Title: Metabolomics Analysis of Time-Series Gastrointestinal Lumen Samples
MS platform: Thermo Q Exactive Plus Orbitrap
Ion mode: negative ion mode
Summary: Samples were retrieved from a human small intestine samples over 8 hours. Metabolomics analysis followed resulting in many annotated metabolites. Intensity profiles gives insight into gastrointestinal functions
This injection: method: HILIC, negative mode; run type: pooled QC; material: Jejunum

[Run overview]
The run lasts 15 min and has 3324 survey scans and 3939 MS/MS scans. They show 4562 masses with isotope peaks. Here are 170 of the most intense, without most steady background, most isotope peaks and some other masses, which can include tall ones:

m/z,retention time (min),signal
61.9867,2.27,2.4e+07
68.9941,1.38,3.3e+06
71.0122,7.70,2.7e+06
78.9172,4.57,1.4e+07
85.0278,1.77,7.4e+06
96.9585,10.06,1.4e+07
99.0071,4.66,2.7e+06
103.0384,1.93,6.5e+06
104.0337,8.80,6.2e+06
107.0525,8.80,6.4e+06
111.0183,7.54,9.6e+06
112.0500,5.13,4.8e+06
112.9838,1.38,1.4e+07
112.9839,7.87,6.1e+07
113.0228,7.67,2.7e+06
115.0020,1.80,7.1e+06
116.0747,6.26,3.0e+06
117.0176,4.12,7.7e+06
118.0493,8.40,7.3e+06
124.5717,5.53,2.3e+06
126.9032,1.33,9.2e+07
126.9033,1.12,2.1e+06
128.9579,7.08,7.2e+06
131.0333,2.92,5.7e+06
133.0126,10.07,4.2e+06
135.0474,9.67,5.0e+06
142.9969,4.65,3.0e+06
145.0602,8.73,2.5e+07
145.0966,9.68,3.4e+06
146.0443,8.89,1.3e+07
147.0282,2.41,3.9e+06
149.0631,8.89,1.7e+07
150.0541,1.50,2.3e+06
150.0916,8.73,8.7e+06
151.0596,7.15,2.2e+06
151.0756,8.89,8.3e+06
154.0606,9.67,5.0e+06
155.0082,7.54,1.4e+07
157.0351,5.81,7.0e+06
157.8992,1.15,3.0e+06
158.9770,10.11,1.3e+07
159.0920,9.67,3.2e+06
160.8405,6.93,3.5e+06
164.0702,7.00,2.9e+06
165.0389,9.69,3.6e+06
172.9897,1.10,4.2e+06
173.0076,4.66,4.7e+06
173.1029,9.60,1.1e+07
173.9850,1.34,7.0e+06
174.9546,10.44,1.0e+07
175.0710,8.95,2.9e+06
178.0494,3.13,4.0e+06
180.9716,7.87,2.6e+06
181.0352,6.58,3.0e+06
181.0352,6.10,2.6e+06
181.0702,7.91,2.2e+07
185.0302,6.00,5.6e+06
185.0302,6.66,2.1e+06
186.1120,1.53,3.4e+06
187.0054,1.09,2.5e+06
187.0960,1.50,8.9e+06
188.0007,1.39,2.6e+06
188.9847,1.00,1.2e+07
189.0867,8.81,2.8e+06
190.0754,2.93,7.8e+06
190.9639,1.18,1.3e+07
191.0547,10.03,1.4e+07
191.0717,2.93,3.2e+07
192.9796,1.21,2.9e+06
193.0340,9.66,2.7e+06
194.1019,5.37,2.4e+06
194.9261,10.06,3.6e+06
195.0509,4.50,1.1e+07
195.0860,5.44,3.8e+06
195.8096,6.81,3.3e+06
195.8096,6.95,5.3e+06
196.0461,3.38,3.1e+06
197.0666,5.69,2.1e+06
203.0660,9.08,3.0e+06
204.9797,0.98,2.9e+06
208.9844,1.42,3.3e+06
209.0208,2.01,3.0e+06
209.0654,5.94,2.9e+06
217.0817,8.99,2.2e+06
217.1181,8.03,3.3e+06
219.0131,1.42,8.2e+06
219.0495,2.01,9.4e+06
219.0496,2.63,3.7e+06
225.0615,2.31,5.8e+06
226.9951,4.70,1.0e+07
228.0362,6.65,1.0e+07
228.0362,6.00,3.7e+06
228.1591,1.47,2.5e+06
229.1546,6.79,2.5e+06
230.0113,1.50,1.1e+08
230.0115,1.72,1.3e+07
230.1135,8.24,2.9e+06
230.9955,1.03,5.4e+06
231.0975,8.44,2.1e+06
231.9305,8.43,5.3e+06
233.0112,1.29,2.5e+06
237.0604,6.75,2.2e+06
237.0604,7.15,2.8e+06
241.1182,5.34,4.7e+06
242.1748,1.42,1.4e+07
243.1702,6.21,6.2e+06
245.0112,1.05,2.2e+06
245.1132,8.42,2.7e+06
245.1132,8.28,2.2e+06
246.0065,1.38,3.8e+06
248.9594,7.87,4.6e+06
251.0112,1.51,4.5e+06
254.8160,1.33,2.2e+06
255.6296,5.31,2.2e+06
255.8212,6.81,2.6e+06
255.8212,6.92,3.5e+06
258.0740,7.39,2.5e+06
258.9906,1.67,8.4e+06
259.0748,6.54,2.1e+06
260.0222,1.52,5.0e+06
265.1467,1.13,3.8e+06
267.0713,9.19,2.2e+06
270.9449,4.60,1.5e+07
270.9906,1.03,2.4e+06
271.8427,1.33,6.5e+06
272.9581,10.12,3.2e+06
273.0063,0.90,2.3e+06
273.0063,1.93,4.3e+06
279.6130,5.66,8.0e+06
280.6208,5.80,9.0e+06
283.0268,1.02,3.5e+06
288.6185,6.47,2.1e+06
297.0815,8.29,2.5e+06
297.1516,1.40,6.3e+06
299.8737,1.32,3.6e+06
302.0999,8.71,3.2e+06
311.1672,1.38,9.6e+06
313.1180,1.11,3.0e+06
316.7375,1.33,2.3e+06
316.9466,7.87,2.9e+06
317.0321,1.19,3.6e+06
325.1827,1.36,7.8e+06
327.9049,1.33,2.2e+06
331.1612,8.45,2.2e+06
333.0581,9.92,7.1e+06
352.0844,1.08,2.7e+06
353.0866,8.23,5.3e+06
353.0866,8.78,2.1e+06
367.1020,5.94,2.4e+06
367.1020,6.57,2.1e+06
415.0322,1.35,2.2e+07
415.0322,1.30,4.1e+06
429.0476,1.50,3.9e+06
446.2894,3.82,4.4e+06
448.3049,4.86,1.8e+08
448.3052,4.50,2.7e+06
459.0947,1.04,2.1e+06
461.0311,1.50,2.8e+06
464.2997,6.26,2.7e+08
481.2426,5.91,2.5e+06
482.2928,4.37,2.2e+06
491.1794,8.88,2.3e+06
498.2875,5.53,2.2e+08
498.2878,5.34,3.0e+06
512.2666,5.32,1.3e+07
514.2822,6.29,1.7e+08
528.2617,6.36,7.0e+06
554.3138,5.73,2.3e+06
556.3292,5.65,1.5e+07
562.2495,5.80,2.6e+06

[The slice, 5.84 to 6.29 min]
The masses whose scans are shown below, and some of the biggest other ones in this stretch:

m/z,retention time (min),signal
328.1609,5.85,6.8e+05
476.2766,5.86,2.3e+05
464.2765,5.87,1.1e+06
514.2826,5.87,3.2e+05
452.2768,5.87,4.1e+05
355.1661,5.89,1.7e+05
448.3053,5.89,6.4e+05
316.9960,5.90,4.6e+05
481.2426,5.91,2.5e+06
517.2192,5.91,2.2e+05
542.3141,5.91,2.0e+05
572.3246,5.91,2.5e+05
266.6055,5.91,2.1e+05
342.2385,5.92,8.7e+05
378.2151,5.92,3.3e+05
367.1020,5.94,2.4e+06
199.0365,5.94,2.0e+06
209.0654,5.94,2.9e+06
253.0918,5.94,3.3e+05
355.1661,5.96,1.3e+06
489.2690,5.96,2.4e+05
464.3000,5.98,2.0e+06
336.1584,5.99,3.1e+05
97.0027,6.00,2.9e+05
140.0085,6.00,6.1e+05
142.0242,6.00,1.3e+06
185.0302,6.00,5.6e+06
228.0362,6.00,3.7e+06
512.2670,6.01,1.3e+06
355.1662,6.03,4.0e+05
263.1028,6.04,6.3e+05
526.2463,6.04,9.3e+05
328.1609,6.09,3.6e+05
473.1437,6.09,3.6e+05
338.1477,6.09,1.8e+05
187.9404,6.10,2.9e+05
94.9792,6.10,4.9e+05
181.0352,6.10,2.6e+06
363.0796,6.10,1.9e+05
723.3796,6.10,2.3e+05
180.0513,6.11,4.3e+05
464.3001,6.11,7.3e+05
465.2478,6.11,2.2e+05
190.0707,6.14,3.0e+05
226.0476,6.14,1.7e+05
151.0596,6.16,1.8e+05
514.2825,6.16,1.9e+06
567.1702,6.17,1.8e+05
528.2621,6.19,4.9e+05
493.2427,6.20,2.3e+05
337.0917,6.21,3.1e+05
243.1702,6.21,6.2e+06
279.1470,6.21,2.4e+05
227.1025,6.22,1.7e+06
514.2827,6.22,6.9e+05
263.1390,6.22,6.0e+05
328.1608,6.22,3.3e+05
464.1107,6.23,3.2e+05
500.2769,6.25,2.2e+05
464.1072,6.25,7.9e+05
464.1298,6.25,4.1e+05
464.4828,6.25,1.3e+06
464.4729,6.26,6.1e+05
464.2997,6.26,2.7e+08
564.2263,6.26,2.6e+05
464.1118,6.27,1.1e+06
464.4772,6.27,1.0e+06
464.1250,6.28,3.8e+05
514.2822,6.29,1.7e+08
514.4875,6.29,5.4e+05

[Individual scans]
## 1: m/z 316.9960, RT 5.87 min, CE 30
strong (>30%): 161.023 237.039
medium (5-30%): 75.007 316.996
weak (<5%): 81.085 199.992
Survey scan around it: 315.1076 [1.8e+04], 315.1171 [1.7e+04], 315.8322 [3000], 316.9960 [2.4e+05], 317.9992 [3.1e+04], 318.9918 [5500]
C11H9O9S-; most likely C11H10O9S as [M-H]-. No structure assigned. Estimated probability 1.00.
Ranked candidates for C11H10O9S [M-H]-:
O=C(O)COC(=O)C=Cc1ccc(O)c(OS(=O)(=O)O)c1 (in silico): 0.06
O=C(O)COC(=O)C=Cc1ccc(OS(=O)(=O)O)c(O)c1 (in silico): 0.05
something else: 0.89
Peaks:
m/z 75.007 C2H3O3-
m/z 161.023 C9H5O3-
m/z 237.039 C11H9O6-
m/z 316.996 C11H9O9S- precursor

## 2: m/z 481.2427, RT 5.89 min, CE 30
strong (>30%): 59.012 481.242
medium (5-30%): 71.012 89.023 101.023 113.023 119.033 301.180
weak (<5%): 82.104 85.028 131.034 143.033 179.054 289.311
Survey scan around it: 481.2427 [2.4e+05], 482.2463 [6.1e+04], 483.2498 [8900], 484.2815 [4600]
C25H37O9-; most likely C25H38O9 as [M-H]-. No structure assigned. Estimated probability 0.94.
Ranked candidates for C25H38O9 [M-H]-:
2-Glucopyranosylatractyligenin, C=C1C2CCC3C4(C)CC(OC5OC(CO)C(O)C(O)C5O)CC(C(=O)O)C4CCC3(C2)C1O: 0.17
Fraxinuacidoside, CC1=CC(C2=C(C)CCC(OC3OC(CO)C(O)C(O)C3O)C2(C)C)C(C=C(C)C(=O)O)OC1: 0.11
something else: 0.72
Peaks:
m/z 59.012 C2H3O2-
m/z 71.012 C3H3O2-
m/z 89.023 C3H5O3-
m/z 101.023 C4H5O3-
m/z 113.023 C5H5O3-
m/z 119.033 C4H7O4-
m/z 301.180 C19H25O3-
m/z 481.242 C25H37O9- precursor

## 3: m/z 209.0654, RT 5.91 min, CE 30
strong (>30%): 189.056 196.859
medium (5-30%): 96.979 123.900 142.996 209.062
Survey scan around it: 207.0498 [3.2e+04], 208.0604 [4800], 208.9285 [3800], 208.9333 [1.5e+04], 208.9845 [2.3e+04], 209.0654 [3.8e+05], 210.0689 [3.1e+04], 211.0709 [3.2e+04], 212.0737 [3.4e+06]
Composition C7H13O7-; not identified further. A better scan would help confirm this. Some main peaks are unassigned, so the spectrum may be mixed.

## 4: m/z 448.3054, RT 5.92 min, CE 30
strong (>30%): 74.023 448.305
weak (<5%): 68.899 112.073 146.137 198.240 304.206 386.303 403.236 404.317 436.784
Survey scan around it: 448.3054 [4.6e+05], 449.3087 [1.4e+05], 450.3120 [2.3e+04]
Composition C26H42NO5-; not identified further. Estimated probability 0.97. Likely class: Steroids and steroid derivatives. A better scan would help confirm this.
Peaks:
m/z 74.023 C2H4NO2-
m/z 448.305 C26H42NO5- precursor

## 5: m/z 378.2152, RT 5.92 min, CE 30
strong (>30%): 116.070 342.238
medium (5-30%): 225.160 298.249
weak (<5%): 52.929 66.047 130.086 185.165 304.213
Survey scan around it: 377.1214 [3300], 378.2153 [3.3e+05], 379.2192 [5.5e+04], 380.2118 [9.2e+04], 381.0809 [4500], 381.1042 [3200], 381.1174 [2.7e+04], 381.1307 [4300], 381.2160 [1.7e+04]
C17H33ClN3O4-; most likely C17H33N3O4 as [M+Cl]-. No structure assigned. Estimated probability 0.96.
Peaks:
m/z 116.070 C5H10NO2-
m/z 225.160 C12H21N2O2-
m/z 298.249 C16H32N3O2-
m/z 342.238 C17H32N3O4-

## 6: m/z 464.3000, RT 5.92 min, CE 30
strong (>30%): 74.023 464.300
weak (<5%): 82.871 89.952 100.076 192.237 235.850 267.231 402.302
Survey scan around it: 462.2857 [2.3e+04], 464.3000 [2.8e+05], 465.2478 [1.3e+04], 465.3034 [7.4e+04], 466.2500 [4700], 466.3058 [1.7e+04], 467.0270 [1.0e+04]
C26H42NO6-; most likely C26H43NO6 as [M-H]-. No structure assigned. Estimated probability 0.79. Likely class: Steroids and steroid derivatives.
Ranked candidates for C26H43NO6 [M-H]-:
CC(CCC(=O)NCC(=O)O)C1CCC2C3CC(O)C4C(O)CCCC4(C)C3CC(O)C12C: 0.05
CC(CCC(=O)NCC(=O)O)C1CCC2C3CC(O)C4CC(O)CCC4(C)C3CC(O)C12C: 0.05
glycohyocholic acid, CC(CCC(=O)NCC(=O)O)C1CCC2C3C(O)C(O)C4CC(O)CCC4(C)C3CCC12C: 0.04
CC(CCC(=O)NCC(=O)O)C1CCC2C3C(O)CC4CC(O)CCC4(C)C3CC(C)C12O: 0.04
something else: 0.82
Peaks:
m/z 74.023 C2H4NO2-
m/z 267.231 C17H31O2-
m/z 464.300 C26H42NO6- precursor

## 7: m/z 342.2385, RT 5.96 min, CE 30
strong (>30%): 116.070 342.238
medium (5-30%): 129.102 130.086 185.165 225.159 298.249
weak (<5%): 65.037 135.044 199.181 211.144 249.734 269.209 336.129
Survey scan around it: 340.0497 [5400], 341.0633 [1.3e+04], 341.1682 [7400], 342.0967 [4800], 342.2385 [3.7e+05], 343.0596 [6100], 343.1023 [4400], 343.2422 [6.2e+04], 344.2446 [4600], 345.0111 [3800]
Comes out with scan 5, and together they fit one molecule, C17H33N3O4, as [M+Cl]- there and [M-H]- here. The ion is then C17H32N3O4-.
Peaks:
m/z 116.070 C5H10NO2-
m/z 129.102 C6H13N2O-
m/z 130.086 C6H12NO2-
m/z 185.165 C10H21N2O-
m/z 225.159 C12H21N2O2-
m/z 298.249 C16H32N3O2-
m/z 342.238 C17H32N3O4- precursor

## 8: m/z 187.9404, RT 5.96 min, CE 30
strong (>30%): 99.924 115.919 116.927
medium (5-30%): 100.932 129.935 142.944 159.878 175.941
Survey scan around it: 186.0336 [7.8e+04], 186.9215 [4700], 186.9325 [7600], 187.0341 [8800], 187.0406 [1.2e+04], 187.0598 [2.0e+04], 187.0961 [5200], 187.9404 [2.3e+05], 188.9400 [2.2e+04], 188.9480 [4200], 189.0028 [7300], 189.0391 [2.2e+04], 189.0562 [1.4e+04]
Likely inorganic or metal-containing ion. Estimated probability 0.80.

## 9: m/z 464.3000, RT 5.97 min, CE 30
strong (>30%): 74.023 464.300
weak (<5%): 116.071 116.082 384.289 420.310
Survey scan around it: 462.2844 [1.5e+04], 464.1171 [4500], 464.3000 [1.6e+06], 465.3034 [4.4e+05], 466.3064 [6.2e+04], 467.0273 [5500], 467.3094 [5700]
C26H42NO6-; most likely C26H43NO6 as [M-H]-. No structure assigned. Estimated probability 0.99. Likely class: Steroids and steroid derivatives.
Ranked candidates for C26H43NO6 [M-H]-:
glycohyocholic acid, CC(CCC(=O)NCC(=O)O)C1CCC2C3C(O)C(O)C4CC(O)CCC4(C)C3CCC12C: 0.10
glycocholic acid, CC(CCC(=O)NCC(=O)O)C1CCC2C3C(O)CC4CC(O)CCC4(C)C3CC(O)C12C: 0.07
CC(CCC(=O)NCC(=O)O)C1CCC2C3(O)CCC4CC(O)CCC4(C)C3CC(O)C12C: 0.05
CC(CCC(=O)NCC(=O)O)C1CCC2C3CC(O)C4CC(O)CCC4(C)C3CC(O)C12C: 0.03
something else: 0.75
Peaks:
m/z 74.023 C2H4NO2-
m/z 464.300 C26H42NO6- precursor

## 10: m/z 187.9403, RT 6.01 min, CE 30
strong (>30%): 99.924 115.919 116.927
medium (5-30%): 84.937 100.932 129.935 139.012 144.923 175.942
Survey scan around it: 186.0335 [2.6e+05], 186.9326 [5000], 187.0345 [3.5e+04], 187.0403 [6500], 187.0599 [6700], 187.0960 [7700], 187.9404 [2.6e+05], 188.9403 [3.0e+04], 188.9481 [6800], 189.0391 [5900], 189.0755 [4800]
Likely inorganic or metal-containing ion. Estimated probability 0.80.

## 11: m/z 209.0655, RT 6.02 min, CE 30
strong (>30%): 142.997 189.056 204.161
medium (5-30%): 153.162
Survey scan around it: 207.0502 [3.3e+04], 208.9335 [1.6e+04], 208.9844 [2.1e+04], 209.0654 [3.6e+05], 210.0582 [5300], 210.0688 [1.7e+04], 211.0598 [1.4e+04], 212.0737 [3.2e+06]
Composition C7H13O7-; not identified further. A better scan would help confirm this. Some main peaks are unassigned, so the spectrum may be mixed.

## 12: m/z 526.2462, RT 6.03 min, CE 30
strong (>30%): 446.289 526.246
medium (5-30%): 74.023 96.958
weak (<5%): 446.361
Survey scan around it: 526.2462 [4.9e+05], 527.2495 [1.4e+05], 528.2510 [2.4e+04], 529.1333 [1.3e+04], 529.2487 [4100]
C26H40NO8S-; most likely C26H41NO8S as [M-H]-. No structure assigned. Estimated probability 0.95. Likely class: Steroids and steroid derivatives.
Ranked candidates for C26H41NO8S [M-H]-:
CC(CCC(=O)NCC(=O)O)C1CCC2C3C(=O)CC4CC(OS(=O)(=O)O)CCC4(C)C3CCC12C (in silico): 0.11
something else: 0.89
Peaks:
m/z 74.023 C2H4NO2-
m/z 96.958 HO4S-
m/z 446.289 C26H40NO5-
m/z 526.246 C26H40NO8S- precursor

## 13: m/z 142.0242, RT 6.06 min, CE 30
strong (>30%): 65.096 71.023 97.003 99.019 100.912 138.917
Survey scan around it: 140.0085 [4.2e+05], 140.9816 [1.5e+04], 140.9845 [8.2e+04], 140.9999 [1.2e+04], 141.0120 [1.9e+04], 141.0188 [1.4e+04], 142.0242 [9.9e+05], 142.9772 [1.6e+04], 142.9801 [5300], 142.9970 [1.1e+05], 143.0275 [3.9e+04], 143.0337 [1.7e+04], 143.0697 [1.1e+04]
Best ion formula, uncertain: C4H4N3O3-. A better scan would help confirm this. Estimated probability 0.70.
Peaks:
m/z 71.023 C2H3N2O-
m/z 97.003 C3HN2O2-
m/z 99.019 C3H3N2O2-

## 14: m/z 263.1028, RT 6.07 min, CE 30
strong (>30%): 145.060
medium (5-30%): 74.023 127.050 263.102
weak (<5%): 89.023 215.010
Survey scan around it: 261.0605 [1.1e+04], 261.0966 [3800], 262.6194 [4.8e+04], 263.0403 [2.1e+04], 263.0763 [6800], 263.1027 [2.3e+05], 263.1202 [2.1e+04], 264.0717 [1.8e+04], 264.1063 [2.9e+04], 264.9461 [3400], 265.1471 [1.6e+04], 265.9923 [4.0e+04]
[M-H]- of C13H16N2O4, probably Phenylacetylglutamine, NC(=O)CCC(NC(=O)Cc1ccccc1)C(=O)O. Estimated probability 0.81. Likely class: Carboxylic acids and derivatives.
Ranked candidates for C13H16N2O4 [M-H]-:
Phenylacetylglutamine, NC(=O)CCC(NC(=O)Cc1ccccc1)C(=O)O: 0.81
something else: 0.19
Peaks:
m/z 74.023 C2H4NO2- glycinate
m/z 127.050 C5H7N2O2-
m/z 145.060 C5H9N2O3- (*NC(CCC(N)=O)C(=O)O)
m/z 263.102 C13H15N2O4- precursor

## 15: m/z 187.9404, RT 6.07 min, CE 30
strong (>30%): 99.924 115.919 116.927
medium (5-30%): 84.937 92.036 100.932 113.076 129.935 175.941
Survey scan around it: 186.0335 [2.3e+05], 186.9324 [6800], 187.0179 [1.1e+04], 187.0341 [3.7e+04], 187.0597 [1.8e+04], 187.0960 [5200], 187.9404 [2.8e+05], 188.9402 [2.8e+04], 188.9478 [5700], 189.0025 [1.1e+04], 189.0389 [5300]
Likely inorganic or metal-containing ion. Estimated probability 0.80.

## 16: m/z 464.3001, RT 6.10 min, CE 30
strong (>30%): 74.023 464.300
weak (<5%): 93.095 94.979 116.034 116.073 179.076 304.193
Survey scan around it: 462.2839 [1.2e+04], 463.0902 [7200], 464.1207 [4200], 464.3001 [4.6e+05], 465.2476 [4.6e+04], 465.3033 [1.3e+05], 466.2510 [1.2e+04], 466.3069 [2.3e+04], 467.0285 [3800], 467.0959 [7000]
C26H42NO6-; most likely C26H43NO6 as [M-H]-. No structure assigned. Estimated probability 0.99. Likely class: Steroids and steroid derivatives.
Ranked candidates for C26H43NO6 [M-H]-:
glycohyocholic acid, CC(CCC(=O)NCC(=O)O)C1CCC2C3C(O)C(O)C4CC(O)CCC4(C)C3CCC12C: 0.10
CC(CCC(=O)NCC(=O)O)C1CCC2C3CC(O)C4CC(O)CCC4(C)C3CC(O)C12C: 0.09
glycocholic acid, CC(CCC(=O)NCC(=O)O)C1CCC2C3C(O)CC4CC(O)CCC4(C)C3CC(O)C12C: 0.07
CC(CCC(=O)NCC(=O)O)C1CCC2C3(O)CCC4CC(O)CCC4(C)C3CC(O)C12C: 0.05
something else: 0.69
Peaks:
m/z 74.023 C2H4NO2-
m/z 464.300 C26H42NO6- precursor

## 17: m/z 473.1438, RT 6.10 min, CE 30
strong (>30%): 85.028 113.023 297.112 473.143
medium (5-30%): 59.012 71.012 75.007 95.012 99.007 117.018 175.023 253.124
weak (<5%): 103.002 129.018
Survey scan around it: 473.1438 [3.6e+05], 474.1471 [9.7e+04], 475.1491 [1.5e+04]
Composition C24H25O10-; not identified further. Estimated probability 0.99.
Peaks:
m/z 59.012 C2H3O2-
m/z 71.012 C3H3O2-
m/z 75.007 C2H3O3-
m/z 85.028 C4H5O2-
m/z 95.012 C5H3O2-
m/z 99.007 C4H3O3-
m/z 103.002 C3H3O4-
m/z 113.023 C5H5O3-
m/z 117.018 C4H5O4-
m/z 129.018 C5H5O4-
m/z 175.023 C6H7O6-
m/z 297.112 C18H17O4-
m/z 473.143 C24H25O10- precursor

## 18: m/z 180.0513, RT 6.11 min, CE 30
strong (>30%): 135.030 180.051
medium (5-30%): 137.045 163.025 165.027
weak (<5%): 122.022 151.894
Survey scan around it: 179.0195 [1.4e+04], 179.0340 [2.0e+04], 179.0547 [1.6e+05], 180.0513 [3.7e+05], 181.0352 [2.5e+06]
C6H6N5O2-; most likely C6H7N5O2 as [M-H]-. No structure assigned. Estimated probability 1.00. Likely class: Imidazopyrimidines.
Ranked candidates for C6H7N5O2 [M-H]-:
2-imino-7-methyl-3H-purine-6,8-diol, Cn1c(=O)[nH]c2[nH]c(N)nc(=O)c21: 0.22
2-amino-9-methyl-1,7-dihydropurine-6,8-dione, Cn1c(=O)[nH]c2c(=O)[nH]c(N)nc21: 0.19
2-amino-3-methyl-7,9-dihydropurine-6,8-dione, Cn1c(N)nc(=O)c2[nH]c(=O)[nH]c21: 0.08
Cn1c(=O)[nH]c2c(N)[nH]c(=O)nc21: 0.08
2-amino-4a,5,7,8-tetrahydropteridine-4,6-dione, NC1=NC(=O)C2NC(=O)CNC2=N1: 0.04
something else: 0.39
Peaks:
m/z 135.030 C5H3N4O-
m/z 137.045 C5H5N4O-
m/z 180.051 C6H6N5O2- precursor

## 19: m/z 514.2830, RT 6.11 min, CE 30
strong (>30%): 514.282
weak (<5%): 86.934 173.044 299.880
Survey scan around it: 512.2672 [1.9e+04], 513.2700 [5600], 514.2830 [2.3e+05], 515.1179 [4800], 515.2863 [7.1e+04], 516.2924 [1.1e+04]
Best ion formula, uncertain: C26H44NO7S-. A better scan would help confirm this.

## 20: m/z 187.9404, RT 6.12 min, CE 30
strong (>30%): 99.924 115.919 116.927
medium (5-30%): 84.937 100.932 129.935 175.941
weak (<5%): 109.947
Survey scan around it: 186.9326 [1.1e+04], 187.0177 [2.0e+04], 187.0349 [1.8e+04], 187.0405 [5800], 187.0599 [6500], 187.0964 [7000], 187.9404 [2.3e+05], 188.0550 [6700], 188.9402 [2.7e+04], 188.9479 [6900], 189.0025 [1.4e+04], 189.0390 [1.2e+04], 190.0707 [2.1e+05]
Likely inorganic or metal-containing ion. Estimated probability 0.80.

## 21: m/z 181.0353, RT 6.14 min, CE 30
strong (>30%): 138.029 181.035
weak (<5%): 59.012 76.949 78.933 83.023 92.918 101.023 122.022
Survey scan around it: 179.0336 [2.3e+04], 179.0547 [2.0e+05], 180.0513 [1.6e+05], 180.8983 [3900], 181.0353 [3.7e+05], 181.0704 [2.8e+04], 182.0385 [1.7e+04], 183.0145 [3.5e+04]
Tentatively 1-methyluric acid, Cn1c(=O)[nH]c2[nH]c(=O)[nH]c2c1=O (C6H6N4O3, [M-H]-). Estimated probability 0.58. Likely class: Imidazopyrimidines.
Ranked candidates for C6H6N4O3 [M-H]-:
1-methyluric acid, Cn1c(=O)[nH]c2[nH]c(=O)[nH]c2c1=O: 0.58
9-Methyluric acid, Cn1c(=O)[nH]c2c(=O)[nH]c(=O)[nH]c21: 0.03
something else: 0.39
Peaks:
m/z 83.023 C3H3N2O-
m/z 138.029 C5H4N3O2-
m/z 181.035 C6H5N4O3- precursor

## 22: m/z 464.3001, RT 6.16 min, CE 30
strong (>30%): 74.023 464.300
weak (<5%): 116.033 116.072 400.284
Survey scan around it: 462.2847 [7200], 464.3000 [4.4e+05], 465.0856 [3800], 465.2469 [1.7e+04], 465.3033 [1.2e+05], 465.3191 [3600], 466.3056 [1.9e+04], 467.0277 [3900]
C26H42NO6-; most likely C26H43NO6 as [M-H]-. No structure assigned. Estimated probability 0.99. Likely class: Steroids and steroid derivatives.
Ranked candidates for C26H43NO6 [M-H]-:
glycohyocholic acid, CC(CCC(=O)NCC(=O)O)C1CCC2C3C(O)C(O)C4CC(O)CCC4(C)C3CCC12C: 0.10
CC(CCC(=O)NCC(=O)O)C1CCC2C3CC(O)C4CC(O)CCC4(C)C3CC(O)C12C: 0.09
glycocholic acid, CC(CCC(=O)NCC(=O)O)C1CCC2C3C(O)CC4CC(O)CCC4(C)C3CC(O)C12C: 0.07
CC(CCC(=O)NCC(=O)O)C1CCC2C3(O)CCC4CC(O)CCC4(C)C3CC(O)C12C: 0.05
something else: 0.69
Peaks:
m/z 74.023 C2H4NO2-
m/z 116.033 C4H6NO3-
m/z 400.284 C25H38NO3-
m/z 464.300 C26H42NO6- precursor

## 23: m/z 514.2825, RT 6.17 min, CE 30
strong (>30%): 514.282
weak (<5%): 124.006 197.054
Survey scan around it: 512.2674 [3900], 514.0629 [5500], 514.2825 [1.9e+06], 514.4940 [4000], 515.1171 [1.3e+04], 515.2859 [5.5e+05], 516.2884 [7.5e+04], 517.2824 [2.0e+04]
Best ion formula, uncertain: C26H44NO7S-. A better scan would help confirm this.

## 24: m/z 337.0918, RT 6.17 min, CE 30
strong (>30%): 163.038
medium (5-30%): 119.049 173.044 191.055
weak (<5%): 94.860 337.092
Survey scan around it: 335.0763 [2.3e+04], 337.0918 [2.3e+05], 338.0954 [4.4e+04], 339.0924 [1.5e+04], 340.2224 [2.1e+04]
[M-H]- of C16H18O8, probably O=C(C=Cc1ccc(O)cc1)OC1CC(O)(C(=O)O)CC(O)C1O. Estimated probability 0.87. Likely class: Organooxygen compounds.
Ranked candidates for C16H18O8 [M-H]-:
O=C(C=Cc1ccc(O)cc1)OC1CC(O)(C(=O)O)CC(O)C1O: 0.87
something else: 0.13
Peaks:
m/z 119.049 C8H7O- (*C=Cc1ccc(O)cc1)
m/z 163.038 C9H7O3- coumarate
m/z 173.044 C7H9O5- (*C1CC(O)(C(=O)O)CC(O)C1O)
m/z 191.055 C7H11O6- quinate
m/z 337.092 C16H17O8- precursor

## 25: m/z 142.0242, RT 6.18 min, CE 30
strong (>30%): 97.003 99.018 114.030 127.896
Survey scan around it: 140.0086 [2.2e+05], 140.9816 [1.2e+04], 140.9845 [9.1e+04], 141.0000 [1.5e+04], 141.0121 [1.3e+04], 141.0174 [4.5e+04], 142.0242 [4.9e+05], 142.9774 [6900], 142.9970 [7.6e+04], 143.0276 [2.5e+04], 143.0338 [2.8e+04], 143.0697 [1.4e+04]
Best ion formula, uncertain: C4H4N3O3-. Estimated probability 0.66.
Ranked candidates for C4H5N3O3 [M-H]-:
5,6-Dihydroxycytosine, Nc1[nH]c(=O)[nH]c(=O)c1O: 0.25
something else: 0.75
Peaks:
m/z 97.003 C3HN2O2-
m/z 99.018 C3H3N2O2-
m/z 114.030 C3H4N3O2-

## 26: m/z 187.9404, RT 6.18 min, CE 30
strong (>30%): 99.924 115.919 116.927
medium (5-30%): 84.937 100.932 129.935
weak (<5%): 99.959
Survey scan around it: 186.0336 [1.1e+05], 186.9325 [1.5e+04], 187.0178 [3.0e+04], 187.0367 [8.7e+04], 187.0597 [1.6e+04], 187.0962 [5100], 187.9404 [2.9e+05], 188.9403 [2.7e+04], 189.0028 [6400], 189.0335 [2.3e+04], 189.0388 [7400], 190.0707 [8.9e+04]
Likely inorganic or metal-containing ion. Estimated probability 0.80.

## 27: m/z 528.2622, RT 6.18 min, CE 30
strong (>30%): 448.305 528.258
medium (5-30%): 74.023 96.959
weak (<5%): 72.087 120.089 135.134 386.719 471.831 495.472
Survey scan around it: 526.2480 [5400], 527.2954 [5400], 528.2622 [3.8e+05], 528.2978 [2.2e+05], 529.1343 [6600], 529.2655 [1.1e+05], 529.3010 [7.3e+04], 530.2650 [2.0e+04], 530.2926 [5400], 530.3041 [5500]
Tentatively CC(CCC(=O)NCC(=O)O)C1CCC2C3C(O)CC4CC(OS(=O)(=O)O)CCC4(C)C3CCC12C or a related isomer (C26H43NO8S, [M-H]-). Estimated probability 0.51. Likely class: Steroids and steroid derivatives.
Ranked candidates for C26H43NO8S [M-H]-:
CC(CCC(=O)NCC(=O)O)C1CCC2C3C(O)CC4CC(OS(=O)(=O)O)CCC4(C)C3CCC12C: 0.28
glycochenodeoxycholic acid 7-sulfate, CC(CCC(=O)NCC(=O)O)C1CCC2C3C(OS(=O)(=O)O)CC4CC(O)CCC4(C)C3CCC12C: 0.12
glycodeoxycholic acid 3-sulfate, CC(CCC(=O)NCC(=O)O)C1CCC2C3CCC4CC(OS(=O)(=O)O)CCC4(C)C3CC(O)C12C: 0.05
something else: 0.55
Peaks:
m/z 74.023 C2H4NO2-
m/z 96.959 HO4S-
m/z 448.305 C26H42NO5-
m/z 528.258 C26H42NO8S- precursor

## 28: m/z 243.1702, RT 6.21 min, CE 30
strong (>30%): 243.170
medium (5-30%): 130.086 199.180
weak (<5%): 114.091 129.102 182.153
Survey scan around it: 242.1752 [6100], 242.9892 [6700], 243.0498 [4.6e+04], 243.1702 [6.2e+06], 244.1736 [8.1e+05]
Composition C12H23N2O3-; not identified further. Estimated probability 1.00. Likely class: Carboxylic acids and derivatives.
Peaks:
m/z 129.102 C6H13N2O-
m/z 130.086 C6H12NO2-
m/z 199.180 C11H23N2O-
m/z 243.170 C12H23N2O3- precursor

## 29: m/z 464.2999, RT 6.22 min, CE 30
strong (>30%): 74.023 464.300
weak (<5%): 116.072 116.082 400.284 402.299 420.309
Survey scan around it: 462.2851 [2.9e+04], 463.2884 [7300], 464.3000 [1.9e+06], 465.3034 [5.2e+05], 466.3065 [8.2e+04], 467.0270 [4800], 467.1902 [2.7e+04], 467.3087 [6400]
C26H42NO6-; most likely C26H43NO6 as [M-H]-. No structure assigned. Estimated probability 0.99. Likely class: Steroids and steroid derivatives.
Ranked candidates for C26H43NO6 [M-H]-:
glycohyocholic acid, CC(CCC(=O)NCC(=O)O)C1CCC2C3C(O)C(O)C4CC(O)CCC4(C)C3CCC12C: 0.16
glycocholic acid, CC(CCC(=O)NCC(=O)O)C1CCC2C3C(O)CC4CC(O)CCC4(C)C3CC(O)C12C: 0.15
CC(CCC(=O)NCC(=O)O)C1CCC2C3(O)CCC4CC(O)CCC4(C)C3CC(O)C12C: 0.03
something else: 0.66
Peaks:
m/z 74.023 C2H4NO2-
m/z 402.299 C25H40NO3-
m/z 464.300 C26H42NO6- precursor

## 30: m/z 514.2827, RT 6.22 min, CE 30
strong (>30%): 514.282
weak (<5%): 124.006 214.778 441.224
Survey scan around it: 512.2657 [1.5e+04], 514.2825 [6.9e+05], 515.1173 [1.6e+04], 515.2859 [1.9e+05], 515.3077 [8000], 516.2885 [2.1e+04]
Best ion formula, uncertain: C26H44NO7S-. Estimated probability 0.83. Likely class: Steroids and steroid derivatives.
Ranked candidates for C26H45NO7S [M-H]-:
CC(CCC(=O)NCCS(=O)(=O)O)C1CCC2C3(O)CCC4CC(O)CCC4(C)C3CC(O)C12C: 0.24
taurohyocholic acid, CC(CCC(=O)NCCS(=O)(=O)O)C1CCC2C3C(O)C(O)C4CC(O)CCC4(C)C3CCC12C: 0.06
CC(CCC(=O)NCCS(=O)(=O)O)C1CCC2C3CC(O)C4CC(O)CCC4(C)C3CC(O)C12C: 0.03
something else: 0.67
Peaks:
m/z 124.006 C2H6NO3S-
m/z 441.224 C23H37O6S-
m/z 514.282 C26H44NO7S- precursor

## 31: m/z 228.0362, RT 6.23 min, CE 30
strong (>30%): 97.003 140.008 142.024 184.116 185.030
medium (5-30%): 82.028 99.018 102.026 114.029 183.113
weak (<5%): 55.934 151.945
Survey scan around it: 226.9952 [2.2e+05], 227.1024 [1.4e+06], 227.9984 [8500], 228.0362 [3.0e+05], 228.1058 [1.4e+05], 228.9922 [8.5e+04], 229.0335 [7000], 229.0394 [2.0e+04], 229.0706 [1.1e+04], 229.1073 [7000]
Best ion formula, uncertain: C6H6N5O5-. Estimated probability 0.71.
Peaks:
m/z 82.028 C4H4NO-
m/z 97.003 C3HN2O2-
m/z 99.018 C3H3N2O2-
m/z 114.029 C3H4N3O2-
m/z 140.008 C4H2N3O3-
m/z 142.024 C4H4N3O3-
m/z 185.030 C5H5N4O4-

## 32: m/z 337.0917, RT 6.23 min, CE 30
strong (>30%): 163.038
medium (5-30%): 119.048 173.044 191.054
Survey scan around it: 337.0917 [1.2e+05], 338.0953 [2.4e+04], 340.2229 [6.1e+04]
[M-H]- of C16H18O8, probably O=C(C=Cc1ccc(O)cc1)OC1CC(O)(C(=O)O)CC(O)C1O. Estimated probability 0.87. Likely class: Organooxygen compounds.
Ranked candidates for C16H18O8 [M-H]-:
O=C(C=Cc1ccc(O)cc1)OC1CC(O)(C(=O)O)CC(O)C1O: 0.87
something else: 0.13
Peaks:
m/z 119.048 C8H7O- (*C=Cc1ccc(O)cc1)
m/z 163.038 C9H7O3- coumarate
m/z 173.044 C7H9O5- (*C1CC(O)(C(=O)O)CC(O)C1O)
m/z 191.054 C7H11O6- quinate

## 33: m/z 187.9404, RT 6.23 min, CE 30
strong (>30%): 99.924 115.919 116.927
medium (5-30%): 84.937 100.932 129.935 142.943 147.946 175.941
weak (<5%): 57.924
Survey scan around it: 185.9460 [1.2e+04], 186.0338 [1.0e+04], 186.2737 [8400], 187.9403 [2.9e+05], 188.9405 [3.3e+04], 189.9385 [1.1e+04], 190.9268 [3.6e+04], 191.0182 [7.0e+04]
Likely inorganic or metal-containing ion. Estimated probability 0.80.

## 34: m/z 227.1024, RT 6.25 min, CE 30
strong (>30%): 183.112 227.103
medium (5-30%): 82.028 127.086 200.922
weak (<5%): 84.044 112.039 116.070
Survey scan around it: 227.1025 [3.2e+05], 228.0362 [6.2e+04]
[M-H]- of C10H16N2O4; probably Pyroglutamylvaline, CC(C)C(NC(=O)C1CCC(=O)N1)C(=O)O or a near isomer. Estimated probability 0.85. Likely class: Carboxylic acids and derivatives.
Peaks:
m/z 82.028 C4H4NO-
m/z 112.039 C5H6NO2-
m/z 127.086 C6H11N2O-
m/z 183.112 C9H15N2O2-
m/z 227.103 C10H15N2O4- precursor

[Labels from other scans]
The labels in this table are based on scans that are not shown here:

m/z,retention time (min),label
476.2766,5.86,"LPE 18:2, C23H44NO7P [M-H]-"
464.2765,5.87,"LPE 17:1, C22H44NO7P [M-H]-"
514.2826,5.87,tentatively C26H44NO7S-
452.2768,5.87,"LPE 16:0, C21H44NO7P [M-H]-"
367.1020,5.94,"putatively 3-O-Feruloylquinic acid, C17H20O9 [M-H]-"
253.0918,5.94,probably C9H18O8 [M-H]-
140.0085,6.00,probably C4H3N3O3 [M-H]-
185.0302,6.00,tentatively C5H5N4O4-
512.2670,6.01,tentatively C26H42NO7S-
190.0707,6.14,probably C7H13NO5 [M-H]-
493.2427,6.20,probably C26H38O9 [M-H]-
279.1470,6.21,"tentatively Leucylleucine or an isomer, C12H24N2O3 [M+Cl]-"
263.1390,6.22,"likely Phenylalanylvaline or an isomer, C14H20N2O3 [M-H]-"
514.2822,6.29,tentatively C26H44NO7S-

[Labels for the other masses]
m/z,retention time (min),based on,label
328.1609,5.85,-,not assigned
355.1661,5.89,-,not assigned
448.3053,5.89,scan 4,probably C26H42NO5-
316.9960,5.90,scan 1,probably C11H10O9S [M-H]-
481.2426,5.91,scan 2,probably C25H38O9 [M-H]-
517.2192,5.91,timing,probably [M+Cl]- of the molecule that gives 481.2426 (C25H38O9)
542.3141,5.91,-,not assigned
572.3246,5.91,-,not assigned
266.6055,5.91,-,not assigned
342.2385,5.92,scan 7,probably C17H33N3O4 [M-H]-
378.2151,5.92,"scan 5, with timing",probably [M+Cl]- of the molecule that gives 342.2385 (C17H33N3O4)
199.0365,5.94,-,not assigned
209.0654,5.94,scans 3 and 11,probably C7H13O7- (the spectrum may be mixed)
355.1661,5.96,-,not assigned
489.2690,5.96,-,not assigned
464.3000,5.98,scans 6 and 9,probably C26H43NO6 [M-H]-
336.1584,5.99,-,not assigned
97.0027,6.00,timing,probably an in-source fragment of the molecule that gives 142.0242 (tentatively C4H4N3O3-)
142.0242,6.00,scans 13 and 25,tentatively C4H4N3O3-
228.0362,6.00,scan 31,tentatively C6H6N5O5-
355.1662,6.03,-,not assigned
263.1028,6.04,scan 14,"likely Phenylacetylglutamine, C13H16N2O4 [M-H]-"
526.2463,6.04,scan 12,probably C26H41NO8S [M-H]-
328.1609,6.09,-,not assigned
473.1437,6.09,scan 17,C24H25O10-
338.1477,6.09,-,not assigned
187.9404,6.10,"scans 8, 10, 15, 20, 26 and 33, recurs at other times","probably an inorganic or metal-containing ion (perhaps background, or a peak's tail)"
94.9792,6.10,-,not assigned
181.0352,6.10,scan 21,"tentatively 1-methyluric acid, C6H6N4O3 [M-H]-"
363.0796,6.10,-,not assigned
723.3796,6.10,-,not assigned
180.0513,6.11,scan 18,probably C6H7N5O2 [M-H]-
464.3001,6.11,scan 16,probably C26H43NO6 [M-H]-
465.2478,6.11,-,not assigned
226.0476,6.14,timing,probably [M+Cl]- of the molecule that gives 190.0707 (C7H13NO5)
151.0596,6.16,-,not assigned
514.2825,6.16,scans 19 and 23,tentatively C26H44NO7S-
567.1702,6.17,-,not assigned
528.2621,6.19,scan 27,"tentatively CC(CCC(=O)NCC(=O)O)C1CCC2C3C(O)CC4CC(OS(=O)(=O)O)CCC4(C)C3CCC12C or an isomer, C26H43NO8S [M-H]-"
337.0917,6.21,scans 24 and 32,"likely O=C(C=Cc1ccc(O)cc1)OC1CC(O)(C(=O)O)CC(O)C1O, C16H18O8 [M-H]-"
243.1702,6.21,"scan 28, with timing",probably [M-H]- of the molecule that gives 279.1470 (tentatively Leucylleucine or an isomer)
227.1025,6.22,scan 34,"likely Pyroglutamylvaline or an isomer, C10H16N2O4 [M-H]-"
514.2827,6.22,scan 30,tentatively C26H44NO7S-
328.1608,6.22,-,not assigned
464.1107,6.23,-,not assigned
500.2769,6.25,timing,probably [M+Cl]- of the molecule that gives 464.2997 (C26H43NO6)
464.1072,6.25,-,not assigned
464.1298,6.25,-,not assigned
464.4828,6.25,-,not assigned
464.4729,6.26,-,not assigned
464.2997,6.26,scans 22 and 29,probably C26H43NO6 [M-H]-
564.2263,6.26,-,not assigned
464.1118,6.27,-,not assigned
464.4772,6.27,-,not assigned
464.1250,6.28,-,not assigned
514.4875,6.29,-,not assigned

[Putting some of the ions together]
- At 5.91 min, 2 masses probably come from one molecule, C25H38O9: 481.2426 [M-H]- and 517.2192 [M+Cl]-.
- At 5.92 min, 2 masses probably come from one molecule, C17H33N3O4: 342.2385 [M-H]- and 378.2151 [M+Cl]-.
- At 6.14 min, 2 masses probably come from one molecule, C7H13NO5: 190.0707 [M-H]- and 226.0476 [M+Cl]-.
- At 6.21 min, 2 masses probably come from one molecule, tentatively Leucylleucine or an isomer (C12H24N2O3): 279.1470 [M+Cl]- and 243.1702 [M-H]-.
- At 6.26 min, 2 masses probably come from one molecule, C26H43NO6: 464.2997 [M-H]- and 500.2769 [M+Cl]-.